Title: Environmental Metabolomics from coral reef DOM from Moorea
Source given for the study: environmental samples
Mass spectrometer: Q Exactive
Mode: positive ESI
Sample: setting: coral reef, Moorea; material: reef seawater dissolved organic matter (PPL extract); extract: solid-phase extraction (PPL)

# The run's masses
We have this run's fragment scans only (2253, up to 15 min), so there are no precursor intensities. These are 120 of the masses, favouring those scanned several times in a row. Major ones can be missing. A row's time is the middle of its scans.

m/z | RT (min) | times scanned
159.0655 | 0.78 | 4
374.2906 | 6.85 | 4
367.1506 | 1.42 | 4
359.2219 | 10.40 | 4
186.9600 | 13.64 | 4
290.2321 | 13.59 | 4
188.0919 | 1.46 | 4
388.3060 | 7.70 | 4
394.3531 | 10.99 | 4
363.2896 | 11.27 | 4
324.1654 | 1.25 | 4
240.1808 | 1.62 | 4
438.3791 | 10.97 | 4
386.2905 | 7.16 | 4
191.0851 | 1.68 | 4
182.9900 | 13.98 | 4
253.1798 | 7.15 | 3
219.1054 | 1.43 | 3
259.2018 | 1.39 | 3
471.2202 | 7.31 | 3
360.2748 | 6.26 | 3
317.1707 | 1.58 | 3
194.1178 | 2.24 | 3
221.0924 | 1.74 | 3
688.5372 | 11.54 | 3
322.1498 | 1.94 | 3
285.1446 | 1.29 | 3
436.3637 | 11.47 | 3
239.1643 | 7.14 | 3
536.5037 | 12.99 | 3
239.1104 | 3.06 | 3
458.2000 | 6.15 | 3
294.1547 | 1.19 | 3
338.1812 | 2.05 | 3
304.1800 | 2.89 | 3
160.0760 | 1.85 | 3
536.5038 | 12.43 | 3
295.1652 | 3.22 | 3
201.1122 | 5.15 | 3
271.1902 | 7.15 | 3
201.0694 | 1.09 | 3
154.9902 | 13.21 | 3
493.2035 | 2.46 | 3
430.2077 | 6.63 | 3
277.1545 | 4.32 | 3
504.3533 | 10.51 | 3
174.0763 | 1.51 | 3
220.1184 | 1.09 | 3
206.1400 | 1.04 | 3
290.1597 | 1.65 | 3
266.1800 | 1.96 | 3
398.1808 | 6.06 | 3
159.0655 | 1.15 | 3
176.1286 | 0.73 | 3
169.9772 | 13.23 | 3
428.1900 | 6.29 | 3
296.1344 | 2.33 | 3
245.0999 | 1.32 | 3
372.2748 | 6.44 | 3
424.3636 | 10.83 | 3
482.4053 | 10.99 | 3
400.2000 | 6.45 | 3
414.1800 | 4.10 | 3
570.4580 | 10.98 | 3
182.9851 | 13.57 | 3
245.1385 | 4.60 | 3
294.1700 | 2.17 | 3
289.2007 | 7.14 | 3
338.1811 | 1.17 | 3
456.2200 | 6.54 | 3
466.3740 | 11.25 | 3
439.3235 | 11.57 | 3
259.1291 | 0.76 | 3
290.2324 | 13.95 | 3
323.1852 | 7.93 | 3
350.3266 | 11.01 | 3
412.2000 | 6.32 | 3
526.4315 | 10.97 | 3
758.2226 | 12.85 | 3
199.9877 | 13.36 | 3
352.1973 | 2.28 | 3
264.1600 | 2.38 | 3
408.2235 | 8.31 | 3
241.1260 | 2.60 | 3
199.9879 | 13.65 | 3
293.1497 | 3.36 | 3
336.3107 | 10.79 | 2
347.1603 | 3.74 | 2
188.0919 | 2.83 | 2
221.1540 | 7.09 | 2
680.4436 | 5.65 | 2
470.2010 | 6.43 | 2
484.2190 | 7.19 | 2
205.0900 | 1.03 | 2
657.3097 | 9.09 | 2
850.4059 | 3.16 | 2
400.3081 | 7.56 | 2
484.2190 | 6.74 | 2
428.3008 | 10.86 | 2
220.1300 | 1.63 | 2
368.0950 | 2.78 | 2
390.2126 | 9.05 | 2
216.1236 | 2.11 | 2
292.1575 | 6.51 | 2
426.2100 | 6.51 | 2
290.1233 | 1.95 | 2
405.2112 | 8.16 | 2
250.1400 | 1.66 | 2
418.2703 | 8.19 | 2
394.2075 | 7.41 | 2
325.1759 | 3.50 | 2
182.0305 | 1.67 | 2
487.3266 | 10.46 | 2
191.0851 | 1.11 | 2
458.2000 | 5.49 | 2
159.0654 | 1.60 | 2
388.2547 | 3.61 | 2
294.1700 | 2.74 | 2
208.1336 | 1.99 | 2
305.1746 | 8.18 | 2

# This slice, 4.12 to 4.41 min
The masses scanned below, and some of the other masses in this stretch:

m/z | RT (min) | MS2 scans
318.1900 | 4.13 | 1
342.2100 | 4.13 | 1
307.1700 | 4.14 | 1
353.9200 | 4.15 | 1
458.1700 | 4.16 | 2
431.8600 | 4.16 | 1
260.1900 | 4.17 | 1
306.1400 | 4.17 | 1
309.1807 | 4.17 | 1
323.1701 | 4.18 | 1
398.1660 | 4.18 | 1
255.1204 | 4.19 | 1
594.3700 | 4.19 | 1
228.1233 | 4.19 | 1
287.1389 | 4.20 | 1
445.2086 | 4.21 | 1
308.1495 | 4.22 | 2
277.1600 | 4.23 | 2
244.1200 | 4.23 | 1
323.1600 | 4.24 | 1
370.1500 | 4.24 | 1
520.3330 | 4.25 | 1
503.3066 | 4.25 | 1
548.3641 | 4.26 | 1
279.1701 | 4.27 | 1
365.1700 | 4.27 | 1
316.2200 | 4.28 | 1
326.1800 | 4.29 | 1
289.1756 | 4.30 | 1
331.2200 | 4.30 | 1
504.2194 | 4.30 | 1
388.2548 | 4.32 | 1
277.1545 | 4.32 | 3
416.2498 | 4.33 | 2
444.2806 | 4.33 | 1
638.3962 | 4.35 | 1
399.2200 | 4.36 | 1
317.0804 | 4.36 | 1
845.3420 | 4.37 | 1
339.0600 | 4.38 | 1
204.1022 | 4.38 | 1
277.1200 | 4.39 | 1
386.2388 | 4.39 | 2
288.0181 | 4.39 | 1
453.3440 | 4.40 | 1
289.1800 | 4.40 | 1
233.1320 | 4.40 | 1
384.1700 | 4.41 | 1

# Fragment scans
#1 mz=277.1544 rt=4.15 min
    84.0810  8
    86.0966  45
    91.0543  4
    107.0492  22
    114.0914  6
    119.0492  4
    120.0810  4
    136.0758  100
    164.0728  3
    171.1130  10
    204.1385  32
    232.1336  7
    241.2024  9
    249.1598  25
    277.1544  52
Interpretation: Level 3: C15H20N2O3 | [M+H]+ | Cyclo(Tyr-Leu) or isomer | CC(C)CC1NC(=O)C(Cc2ccc(O)cc2)NC1=O. Compound class: Organic acids and derivatives > Carboxylic acids and derivatives.
Peak assignments:
  84.0810 C5H10N+ (C10H11NO3 lost)
  86.0966 C5H12N+ (C10H9NO3 lost)
  91.0543 C7H7+ (C8H14N2O3 lost)
  107.0492 C7H7O+ (C8H14N2O2 lost)
  114.0914 C6H12NO+ (C9H9NO2 lost)
  119.0492 C8H7O+ (C7H14N2O2 lost)
  136.0758 C8H10NO+ (C7H11NO2 lost)
  171.1130 C8H15N2O2+ (C7H6O lost)
  204.1385 C13H18NO+ (C2H3NO2 lost)
  232.1336 C14H18NO2+ (CH3NO lost)
  249.1598 C14H21N2O2+ (CO lost)
  277.1544 C15H21N2O3+ precursor

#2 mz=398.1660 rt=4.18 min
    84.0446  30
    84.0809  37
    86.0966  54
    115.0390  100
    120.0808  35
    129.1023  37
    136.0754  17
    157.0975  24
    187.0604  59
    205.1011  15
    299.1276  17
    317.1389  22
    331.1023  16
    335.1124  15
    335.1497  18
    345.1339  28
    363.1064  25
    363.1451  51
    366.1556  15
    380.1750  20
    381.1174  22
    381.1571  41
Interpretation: Ion formula probably C15H28NO11+. A better scan would help confirm this.

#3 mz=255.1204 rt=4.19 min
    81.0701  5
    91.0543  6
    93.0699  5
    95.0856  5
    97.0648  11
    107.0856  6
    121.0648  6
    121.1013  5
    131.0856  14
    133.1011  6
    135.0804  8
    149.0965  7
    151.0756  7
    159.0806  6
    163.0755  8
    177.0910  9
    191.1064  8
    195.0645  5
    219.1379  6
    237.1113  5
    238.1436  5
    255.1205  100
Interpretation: Fragments with one fitting formula: 131.0856 C10H11+, 97.0648 C6H9O+, 95.0856 C7H11+, 93.0699 C7H9+, 91.0543 C7H7+, 81.0701 C6H9+.

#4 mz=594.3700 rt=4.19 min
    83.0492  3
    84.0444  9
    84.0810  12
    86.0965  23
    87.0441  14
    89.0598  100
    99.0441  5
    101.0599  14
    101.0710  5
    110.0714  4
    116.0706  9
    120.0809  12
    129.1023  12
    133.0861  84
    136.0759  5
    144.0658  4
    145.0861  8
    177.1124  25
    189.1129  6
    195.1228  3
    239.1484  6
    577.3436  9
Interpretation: The ion is C25H56NO14+. Likely class: Glycerolipids.
Peak assignments:
  87.0441 C4H7O2+
  89.0598 C4H9O2+
  99.0441 C5H7O2+
  101.0599 C5H9O2+
  133.0861 C6H13O3+
  145.0861 C7H13O3+
  177.1124 C8H17O4+
  189.1129 C9H17O4+
  239.1484 C10H23O6+
  577.3436 C25H53O14+ (NH3 lost)

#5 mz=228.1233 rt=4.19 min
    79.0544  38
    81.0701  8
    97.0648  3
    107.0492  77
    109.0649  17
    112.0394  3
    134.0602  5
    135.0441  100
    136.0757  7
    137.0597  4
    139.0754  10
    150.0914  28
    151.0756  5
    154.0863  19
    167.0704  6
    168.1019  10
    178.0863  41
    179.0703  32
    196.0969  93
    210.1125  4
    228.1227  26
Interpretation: The ion is C11H18NO4+.
Peak assignments:
  79.0544 C6H7+ (C5H11NO4 lost)
  81.0701 C6H9+ (C5H9NO4 lost)
  107.0492 C7H7O+ (C4H11NO3 lost)
  109.0649 C7H9O+ (C4H9NO3 lost)
  134.0602 C8H8NO+
  135.0441 C8H7O2+
  136.0757 C8H10NO+ (C3H8O3 lost)
  139.0754 C8H11O2+ (C3H7NO2 lost)
  150.0914 C9H12NO+ (C2H6O3 lost)
  151.0756 C9H11O2+ (C2H7NO2 lost)
  154.0863 C8H12NO2+ (C3H6O2 lost)
  167.0704 C9H11O3+ (C2H7NO lost)
  168.1019 C9H14NO2+ (C2H4O2 lost)
  178.0863 C10H12NO2+
  179.0703 C10H11O3+
  196.0969 C10H14NO3+ (CH4O lost)
  210.1125 C11H16NO3+ (H2O lost)
  228.1227 C11H18NO4+ precursor

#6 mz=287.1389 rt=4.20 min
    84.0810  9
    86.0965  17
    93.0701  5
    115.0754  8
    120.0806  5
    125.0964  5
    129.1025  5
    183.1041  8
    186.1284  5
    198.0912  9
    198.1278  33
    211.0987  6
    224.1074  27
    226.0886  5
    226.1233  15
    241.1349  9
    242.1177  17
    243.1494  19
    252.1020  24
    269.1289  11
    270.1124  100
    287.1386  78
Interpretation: Ion C16H19N2O3+, likely [M+H]+ of C16H18N2O3; structure open.
Peak assignments:
  84.0810 C5H10N+
  86.0965 C5H12N+
  93.0701 C7H9+ (C9H10N2O3 lost)
  115.0754 C6H11O2+ (C10H8N2O lost)
  120.0806 C8H10N+ (C8H9NO3 lost)
  125.0964 C8H13O+ (C8H6N2O2 lost)
  129.1025 C6H13N2O+ (C10H6O2 lost)
  186.1284 C13H16N+ (C3H3NO3 lost)
  198.0912 C13H12NO+ (C3H7NO2 lost)
  198.1278 C14H16N+ (C2H3NO3 lost)
  224.1074 C15H14NO+ (CH5NO2 lost)
  226.1233 C15H16NO+ (CH3NO2 lost)
  242.1177 C15H16NO2+ (CH3NO lost)
  243.1494 C15H19N2O+ (CO2 lost)
  252.1020 C16H14NO2+ (H2O + NH3 lost)
  269.1289 C16H17N2O2+ (H2O lost)
  270.1124 C16H16NO3+ (NH3 lost)
  287.1386 C16H19N2O3+ precursor

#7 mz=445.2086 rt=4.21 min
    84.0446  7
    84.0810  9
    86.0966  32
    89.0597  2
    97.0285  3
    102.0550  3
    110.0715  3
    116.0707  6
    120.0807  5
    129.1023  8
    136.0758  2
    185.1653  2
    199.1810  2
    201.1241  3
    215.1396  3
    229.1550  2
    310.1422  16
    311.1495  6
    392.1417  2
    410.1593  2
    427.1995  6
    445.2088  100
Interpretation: Ranked ion formulas (unconfirmed): C22H29N4O6+, score 0.76; C19H31N6NaO3P+, score 0.21. The first would be C22H28N4O6 as [M+H]+. Under C22H29N4O6+: fragment formulas: 427.1995 C22H27N4O5+, 229.1550 C11H21N2O3+, 215.1396 C10H19N2O3+, 201.1241 C9H17N2O3+, 199.1810 C11H23N2O+, 185.1653 C10H21N2O+, 136.0758 C8H10NO+, 129.1023 C6H13N2O+, 120.0807 C8H10N+, 116.0707 C5H10NO2+, 110.0715 C5H8N3+, 102.0550 C4H8NO2+, 97.0285 C5H5O2+, 86.0966 C5H12N+, 84.0810 C5H10N+, 84.0446 C4H6NO+.

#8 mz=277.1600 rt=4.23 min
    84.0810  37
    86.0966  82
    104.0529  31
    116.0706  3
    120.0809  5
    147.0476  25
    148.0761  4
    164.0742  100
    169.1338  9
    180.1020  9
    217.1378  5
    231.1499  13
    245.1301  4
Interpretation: Fragments with one fitting formula: 169.1338 C9H17N2O+, 86.0966 C5H12N+, 84.0810 C5H10N+.

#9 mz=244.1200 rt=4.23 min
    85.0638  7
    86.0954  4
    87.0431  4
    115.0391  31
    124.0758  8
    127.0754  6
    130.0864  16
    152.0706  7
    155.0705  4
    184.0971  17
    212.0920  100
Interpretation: Ion C11H18NO5+, likely [M+H]+ of C11H17NO5; structure open.
Peak assignments:
  115.0391 C5H7O3+ (C6H11NO2 lost)
  124.0758 C7H10NO+ (C4H8O4 lost)
  127.0754 C7H11O2+ (C4H7NO3 lost)
  130.0864 C6H12NO2+ (C5H6O3 lost)
  152.0706 C8H10NO2+ (C3H8O3 lost)
  184.0971 C9H14NO3+ (C2H4O2 lost)
  212.0920 C10H14NO4+ (CH4O lost)

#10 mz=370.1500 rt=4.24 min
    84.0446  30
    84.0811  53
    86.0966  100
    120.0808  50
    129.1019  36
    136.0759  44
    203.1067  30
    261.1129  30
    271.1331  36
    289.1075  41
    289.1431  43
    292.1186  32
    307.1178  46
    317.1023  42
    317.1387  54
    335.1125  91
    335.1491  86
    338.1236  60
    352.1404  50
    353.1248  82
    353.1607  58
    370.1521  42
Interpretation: The ion is C17H24NO8+.
Peak assignments:
  203.1067 C13H15O2+ (C4H9NO6 lost)
  261.1129 C15H17O4+ (C2H7NO4 lost)
  289.1075 C16H17O5+
  292.1186 C15H18NO5+ (C2H6O3 lost)
  307.1178 C16H19O6+ (CH5NO2 lost)
  317.1023 C17H17O6+ (2 H2O + NH3 lost)
  335.1125 C17H19O7+ (H2O + NH3 lost)
  338.1236 C16H20NO7+ (CH4O lost)
  352.1404 C17H22NO7+ (H2O lost)
  353.1248 C17H21O8+ (NH3 lost)
  370.1521 C17H24NO8+ precursor

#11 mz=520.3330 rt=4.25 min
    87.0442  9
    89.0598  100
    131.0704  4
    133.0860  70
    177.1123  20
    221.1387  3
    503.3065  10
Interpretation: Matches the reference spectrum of undecaethylene glycol. Formula C22H46O12, ion [M+NH4]+, structure OCCOCCOCCOCCOCCOCCOCCOCCOCCOCCOCCO. Belongs to Organooxygen compounds.
Peak assignments:
  87.0442 C4H7O2+
  89.0598 C4H9O2+ (*CCOCCO)
  131.0704 C6H11O3+
  133.0860 C6H13O3+ (*CCOCCOCCO)
  177.1123 C8H17O4+ (*CCOCCOCCOCCO)
  221.1387 C10H21O5+ (*CCOCCOCCOCCOCCO)
  503.3065 C22H47O12+ (NH3 lost)

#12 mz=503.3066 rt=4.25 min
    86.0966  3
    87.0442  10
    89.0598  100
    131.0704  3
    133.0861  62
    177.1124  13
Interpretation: Appears at about the same time as scan 11, and the two masses fit one molecule, C22H46O12, as [M+NH4]+ there and [M+H]+ here. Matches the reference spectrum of undecaethylene glycol. Formula C22H46O12, ion [M+H]+, structure O(CCO)CCOCCOCCOCCOCCOCCOCCOCCOCCOCCO. Class: Organic oxygen compounds > Organooxygen compounds.
Peak assignments:
  87.0442 C4H7O2+
  89.0598 C4H9O2+ (*CCOCCO)
  131.0704 C6H11O3+
  133.0861 C6H13O3+ (*CCOCCOCCO)
  177.1124 C8H17O4+ (*CCOCCOCCOCCO)

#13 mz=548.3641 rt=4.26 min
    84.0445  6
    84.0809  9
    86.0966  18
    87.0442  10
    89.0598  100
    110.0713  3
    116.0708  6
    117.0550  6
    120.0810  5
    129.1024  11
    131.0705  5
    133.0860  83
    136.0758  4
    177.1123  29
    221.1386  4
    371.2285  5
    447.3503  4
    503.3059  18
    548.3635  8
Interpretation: Ion C24H54NO12+, likely [M+NH4]+ of C24H50O12; structure open. Likely class: Organooxygen compounds.
Peak assignments:
  87.0442 C4H7O2+
  89.0598 C4H9O2+
  117.0550 C5H9O3+
  131.0705 C6H11O3+
  133.0860 C6H13O3+
  177.1123 C8H17O4+
  221.1386 C10H21O5+
  371.2285 C16H35O9+ (C8H19NO3 lost)
  503.3059 C22H47O12+ (C2H7N lost)
  548.3635 C24H54NO12+ precursor
Possible structures for C24H50O12 [M+NH4]+ (probability):
  CCOCCOCCOCCOCCOCCOCCOCCOCCOCCOCCOCCO (in silico): 0.13
  something else: 0.87

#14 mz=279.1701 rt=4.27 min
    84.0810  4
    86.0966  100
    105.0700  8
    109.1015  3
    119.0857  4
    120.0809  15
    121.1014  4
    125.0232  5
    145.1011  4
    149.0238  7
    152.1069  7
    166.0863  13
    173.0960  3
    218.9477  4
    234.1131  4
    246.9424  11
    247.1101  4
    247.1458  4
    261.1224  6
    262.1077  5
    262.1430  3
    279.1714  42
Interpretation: [M+H]+ of C15H22N2O3; a weak lead is H-Leu-Phe-OH, CC(C)CC(N)C(=O)NC(Cc1ccccc1)C(=O)O or something close to it. Likely class: Carboxylic acids and derivatives.
Peak assignments:
  86.0966 C5H12N+ (C10H11NO3 lost)
  105.0700 C8H9+ (C7H14N2O3 lost)
  120.0809 C8H10N+ (C7H13NO3 lost)
  121.1014 C9H13+ (C6H10N2O3 lost)
  125.0232 C6H5O3+ (C9H18N2 lost)
  149.0238 C8H5O3+ (C7H18N2 lost)
  152.1069 C9H14NO+ (C6H9NO2 lost)
  166.0863 C9H12NO2+ (C6H11NO lost)
  234.1131 C13H16NO3+ (C2H7N lost)
  279.1714 C15H23N2O3+ precursor
Possible structures for C15H22N2O3 [M+H]+ (probability):
  H-Leu-Phe-OH, CC(C)CC(N)C(=O)NC(Cc1ccccc1)C(=O)O: 0.21
  H-Ile-Phe, CCC(C)C(N)C(=O)NC(Cc1ccccc1)C(=O)O: 0.07
  something else: 0.72

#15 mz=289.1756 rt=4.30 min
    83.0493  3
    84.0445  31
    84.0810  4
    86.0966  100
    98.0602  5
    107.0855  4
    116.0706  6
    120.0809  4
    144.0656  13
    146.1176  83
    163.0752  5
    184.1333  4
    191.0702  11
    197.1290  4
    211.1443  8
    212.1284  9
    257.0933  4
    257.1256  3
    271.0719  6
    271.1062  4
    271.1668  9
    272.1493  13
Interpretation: Ion C13H25N2O5+, likely [M+H]+ of C13H24N2O5; structure open. Likely class: Carboxylic acids and derivatives.
Peak assignments:
  84.0445 C4H6NO+
  86.0966 C5H12N+
  98.0602 C5H8NO+ (C8H17NO4 lost)
  116.0706 C5H10NO2+ (C8H15NO3 lost)
  120.0809 C8H10N+
  144.0656 C6H10NO3+ (C7H15NO2 lost)
  146.1176 C7H16NO2+ (C6H9NO3 lost)
  163.0752 C10H11O2+
  211.1443 C11H19N2O2+ (C2H6O3 lost)
  212.1284 C11H18NO3+ (C2H7NO2 lost)
  272.1493 C13H22NO5+ (NH3 lost)

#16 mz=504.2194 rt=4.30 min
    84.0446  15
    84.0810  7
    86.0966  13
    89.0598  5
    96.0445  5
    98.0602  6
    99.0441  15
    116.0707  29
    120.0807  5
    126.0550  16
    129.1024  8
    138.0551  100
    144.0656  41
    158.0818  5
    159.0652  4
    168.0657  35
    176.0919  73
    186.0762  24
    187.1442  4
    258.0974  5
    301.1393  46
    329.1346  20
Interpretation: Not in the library, but it fragments like (anNAM)-Ae (CC(=O)NC1C2OCC(O2)C(O)C1OC(C)C(=O)NC(C)C(=O)NC(CCC(=O)O)C(=O)O) offset by +28.0313 = +C2H4. Formula C21H33N3O11, [M+H]+. Treat the relationship as a lead only.
Peak assignments:
  84.0810 C5H10N+
  98.0602 C5H8NO+
  116.0707 C5H10NO2+
  126.0550 C6H8NO2+
  129.1024 C6H13N2O+
  138.0551 C7H8NO2+
  144.0656 C6H10NO3+
  158.0818 C7H12NO3+
  168.0657 C8H10NO3+
  176.0919 C7H14NO4+
  186.0762 C8H12NO4+
  258.0974 C11H16NO6+
  301.1393 C13H21N2O6+
  329.1346 C14H21N2O7+ (C7H13NO4 lost)

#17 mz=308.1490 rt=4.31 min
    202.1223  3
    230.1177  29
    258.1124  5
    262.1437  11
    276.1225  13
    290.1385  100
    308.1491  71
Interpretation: The ion is C16H22NO5+.
Peak assignments:
  230.1177 C14H16NO2+ (C2H6O3 lost)
  258.1124 C15H16NO3+
  262.1437 C15H20NO3+ (CH2O2 lost)
  276.1225 C15H18NO4+ (CH4O lost)
  290.1385 C16H20NO4+ (H2O lost)
  308.1491 C16H22NO5+ precursor

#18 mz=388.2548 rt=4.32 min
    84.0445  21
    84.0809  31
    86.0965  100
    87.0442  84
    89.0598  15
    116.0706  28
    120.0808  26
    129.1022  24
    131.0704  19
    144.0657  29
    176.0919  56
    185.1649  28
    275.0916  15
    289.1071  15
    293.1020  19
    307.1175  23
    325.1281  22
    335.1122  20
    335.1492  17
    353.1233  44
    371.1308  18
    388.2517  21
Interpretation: The ion is C16H38NO9+. A better scan would help confirm this.
Peak assignments:
  87.0442 C4H7O2+
  89.0598 C4H9O2+
  131.0704 C6H11O3+
  176.0919 C7H14NO4+
  388.2517 C16H38NO9+ precursor

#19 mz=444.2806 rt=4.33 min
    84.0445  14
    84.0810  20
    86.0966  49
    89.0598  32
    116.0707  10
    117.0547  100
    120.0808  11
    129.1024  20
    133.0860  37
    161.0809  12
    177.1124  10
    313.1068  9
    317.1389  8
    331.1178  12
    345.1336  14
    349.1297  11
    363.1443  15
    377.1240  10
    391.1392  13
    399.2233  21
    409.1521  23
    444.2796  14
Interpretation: The ion is C19H42NO10+. Likely class: Carboxylic acids and derivatives. A better scan would help confirm this.
Peak assignments:
  89.0598 C4H9O2+
  117.0547 C5H9O3+
  133.0860 C6H13O3+
  161.0809 C7H13O4+
  177.1124 C8H17O4+
  399.2233 C17H35O10+ (C2H7N lost)
  444.2796 C19H42NO10+ precursor

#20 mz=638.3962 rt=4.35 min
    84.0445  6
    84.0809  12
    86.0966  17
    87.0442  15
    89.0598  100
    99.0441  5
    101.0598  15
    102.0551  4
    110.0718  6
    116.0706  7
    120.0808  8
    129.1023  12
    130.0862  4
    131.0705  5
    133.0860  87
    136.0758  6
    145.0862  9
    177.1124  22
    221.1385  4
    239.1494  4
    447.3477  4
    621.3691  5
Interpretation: Ion C27H60NO15+, likely [M+NH4]+ of C27H56O15; structure open. Likely class: Glycerolipids.
Peak assignments:
  87.0442 C4H7O2+
  89.0598 C4H9O2+
  99.0441 C5H7O2+
  101.0598 C5H9O2+
  131.0705 C6H11O3+
  133.0860 C6H13O3+
  145.0862 C7H13O3+
  177.1124 C8H17O4+
  621.3691 C27H57O15+ (NH3 lost)
Possible structures for C27H56O15 [M+NH4]+ (probability):
  OCCOCCOCCOCCOCCOCCOCCOCCOCCOCCOCCOCOCCOCCO: 0.11
  OCCOCCOCCOCCOCCOCCOCC(O)COCCOCCOCCOCCOCCOCCO (in silico): 0.10
  something else: 0.79

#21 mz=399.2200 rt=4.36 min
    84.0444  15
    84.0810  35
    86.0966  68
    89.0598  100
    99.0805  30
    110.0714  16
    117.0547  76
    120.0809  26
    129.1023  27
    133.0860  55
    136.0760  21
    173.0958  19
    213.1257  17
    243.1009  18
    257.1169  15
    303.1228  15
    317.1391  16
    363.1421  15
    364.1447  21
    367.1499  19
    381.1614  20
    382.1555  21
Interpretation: Fragments with one fitting formula: 136.0760 C8H10NO+, 133.0860 C6H13O3+, 129.1023 C6H13N2O+, 120.0809 C8H10N+, 117.0547 C5H9O3+, 110.0714 C5H8N3+, 99.0805 C6H11O+, 89.0598 C4H9O2+, 86.0966 C5H12N+, 84.0810 C5H10N+, 84.0444 C4H6NO+.

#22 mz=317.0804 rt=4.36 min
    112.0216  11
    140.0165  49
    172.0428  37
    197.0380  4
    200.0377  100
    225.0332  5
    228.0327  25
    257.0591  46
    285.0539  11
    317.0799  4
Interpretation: Ion C12H17N2O6S+, likely [M+H]+ of C12H16N2O6S; structure open. Likely class: Carboxylic acids and derivatives.
Peak assignments:
  112.0216 C5H6NS+
  140.0165 C6H6NOS+ (C6H11NO5 lost)
  172.0428 C7H10NO2S+ (C5H7NO4 lost)
  200.0377 C8H10NO3S+ (C4H7NO3 lost)
  225.0332 C9H9N2O3S+ (C3H8O3 lost)
  228.0327 C9H10NO4S+ (C3H7NO2 lost)
  257.0591 C10H13N2O4S+ (C2H4O2 lost)
  285.0539 C11H13N2O5S+ (CH4O lost)
  317.0799 C12H17N2O6S+ precursor
Possible structures for C12H16N2O6S [M+H]+ (probability):
  COC(=O)CNC(=O)C1CSC2(C(=O)OC)CCC(=O)N12 (in silico): 0.11
  something else: 0.89

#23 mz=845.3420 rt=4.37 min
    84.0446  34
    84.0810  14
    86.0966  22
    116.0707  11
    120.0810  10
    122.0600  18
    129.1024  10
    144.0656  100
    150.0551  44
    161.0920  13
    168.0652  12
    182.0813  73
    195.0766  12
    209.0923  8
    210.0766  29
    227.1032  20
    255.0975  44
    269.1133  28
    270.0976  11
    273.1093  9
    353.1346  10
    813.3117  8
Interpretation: Fragments with one fitting formula: 161.0920 C6H13N2O3+, 144.0656 C6H10NO3+, 129.1024 C6H13N2O+, 122.0600 C7H8NO+, 120.0810 C8H10N+, 116.0707 C5H10NO2+, 86.0966 C5H12N+, 84.0810 C5H10N+, 84.0446 C4H6NO+.

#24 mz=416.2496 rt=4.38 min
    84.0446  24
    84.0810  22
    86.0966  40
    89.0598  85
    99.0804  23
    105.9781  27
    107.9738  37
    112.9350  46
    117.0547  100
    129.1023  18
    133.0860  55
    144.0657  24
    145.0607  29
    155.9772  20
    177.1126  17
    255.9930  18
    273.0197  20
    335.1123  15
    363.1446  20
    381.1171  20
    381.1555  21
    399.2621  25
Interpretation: Ion formula probably C17H38NO10+.
Peak assignments:
  89.0598 C4H9O2+
  99.0804 C6H11O+
  117.0547 C5H9O3+
  133.0860 C6H13O3+
  177.1126 C8H17O4+

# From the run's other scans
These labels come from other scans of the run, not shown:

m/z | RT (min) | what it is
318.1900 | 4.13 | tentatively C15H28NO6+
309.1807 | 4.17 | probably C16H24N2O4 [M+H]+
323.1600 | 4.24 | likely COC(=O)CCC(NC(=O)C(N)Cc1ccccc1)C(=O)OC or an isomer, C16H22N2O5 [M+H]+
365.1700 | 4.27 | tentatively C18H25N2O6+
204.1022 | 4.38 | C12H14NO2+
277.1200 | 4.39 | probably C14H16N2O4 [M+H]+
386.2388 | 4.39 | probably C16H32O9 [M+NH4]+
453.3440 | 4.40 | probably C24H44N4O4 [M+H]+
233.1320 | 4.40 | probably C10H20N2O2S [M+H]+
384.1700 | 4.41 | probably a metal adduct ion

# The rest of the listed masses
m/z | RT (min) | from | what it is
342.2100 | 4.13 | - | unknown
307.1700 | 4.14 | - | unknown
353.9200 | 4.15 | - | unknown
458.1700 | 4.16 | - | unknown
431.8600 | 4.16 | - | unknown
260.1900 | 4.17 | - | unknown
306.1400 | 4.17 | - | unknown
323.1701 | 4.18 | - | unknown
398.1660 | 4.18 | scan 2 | tentatively C15H28NO11+
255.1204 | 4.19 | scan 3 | unknown
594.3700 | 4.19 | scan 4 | C25H56NO14+, in a PEG-type series, so probably a contaminant
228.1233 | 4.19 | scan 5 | C11H18NO4+
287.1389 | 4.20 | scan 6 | probably C16H18N2O3 [M+H]+
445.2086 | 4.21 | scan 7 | unknown
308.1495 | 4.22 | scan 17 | C16H22NO5+
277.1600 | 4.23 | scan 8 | unknown
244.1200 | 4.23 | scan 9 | probably C11H17NO5 [M+H]+
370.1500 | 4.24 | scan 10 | C17H24NO8+
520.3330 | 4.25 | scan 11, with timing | probably [M+NH4]+ of the molecule that gives 503.3066 (putatively undecaethylene glycol), usually a lab contaminant
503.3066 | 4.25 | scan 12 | putatively undecaethylene glycol, C22H46O12 [M+H]+, usually a lab contaminant
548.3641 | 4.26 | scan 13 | probably C24H50O12 [M+NH4]+, in a PEG-type series, so probably a contaminant
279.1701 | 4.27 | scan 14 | tentatively H-Leu-Phe-OH or an isomer, C15H22N2O3 [M+H]+
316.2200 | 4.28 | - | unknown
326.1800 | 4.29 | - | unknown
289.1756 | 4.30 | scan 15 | probably C13H24N2O5 [M+H]+
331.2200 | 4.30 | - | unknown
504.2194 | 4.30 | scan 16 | probably C21H33N3O11 [M+H]+
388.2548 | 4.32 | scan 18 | probably C16H38NO9+, in a PEG-type series, so probably a contaminant
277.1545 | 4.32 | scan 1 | tentatively Cyclo(Tyr-Leu) or an isomer, C15H20N2O3 [M+H]+
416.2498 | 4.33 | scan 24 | tentatively C17H38NO10+, in a PEG-type series, so probably a contaminant
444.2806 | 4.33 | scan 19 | probably C19H42NO10+, in a PEG-type series, so probably a contaminant
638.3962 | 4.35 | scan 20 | probably C27H56O15 [M+NH4]+, in a PEG-type series, so probably a contaminant
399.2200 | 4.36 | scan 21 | unknown
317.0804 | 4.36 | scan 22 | probably C12H16N2O6S [M+H]+
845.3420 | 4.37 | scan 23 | unknown
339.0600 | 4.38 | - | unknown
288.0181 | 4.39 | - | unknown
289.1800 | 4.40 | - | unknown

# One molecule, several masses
- At 4.25 min, 2 masses probably come from one molecule, putatively undecaethylene glycol (C22H46O12), usually a lab contaminant: 503.3066 [M+H]+ and 520.3330 [M+NH4]+.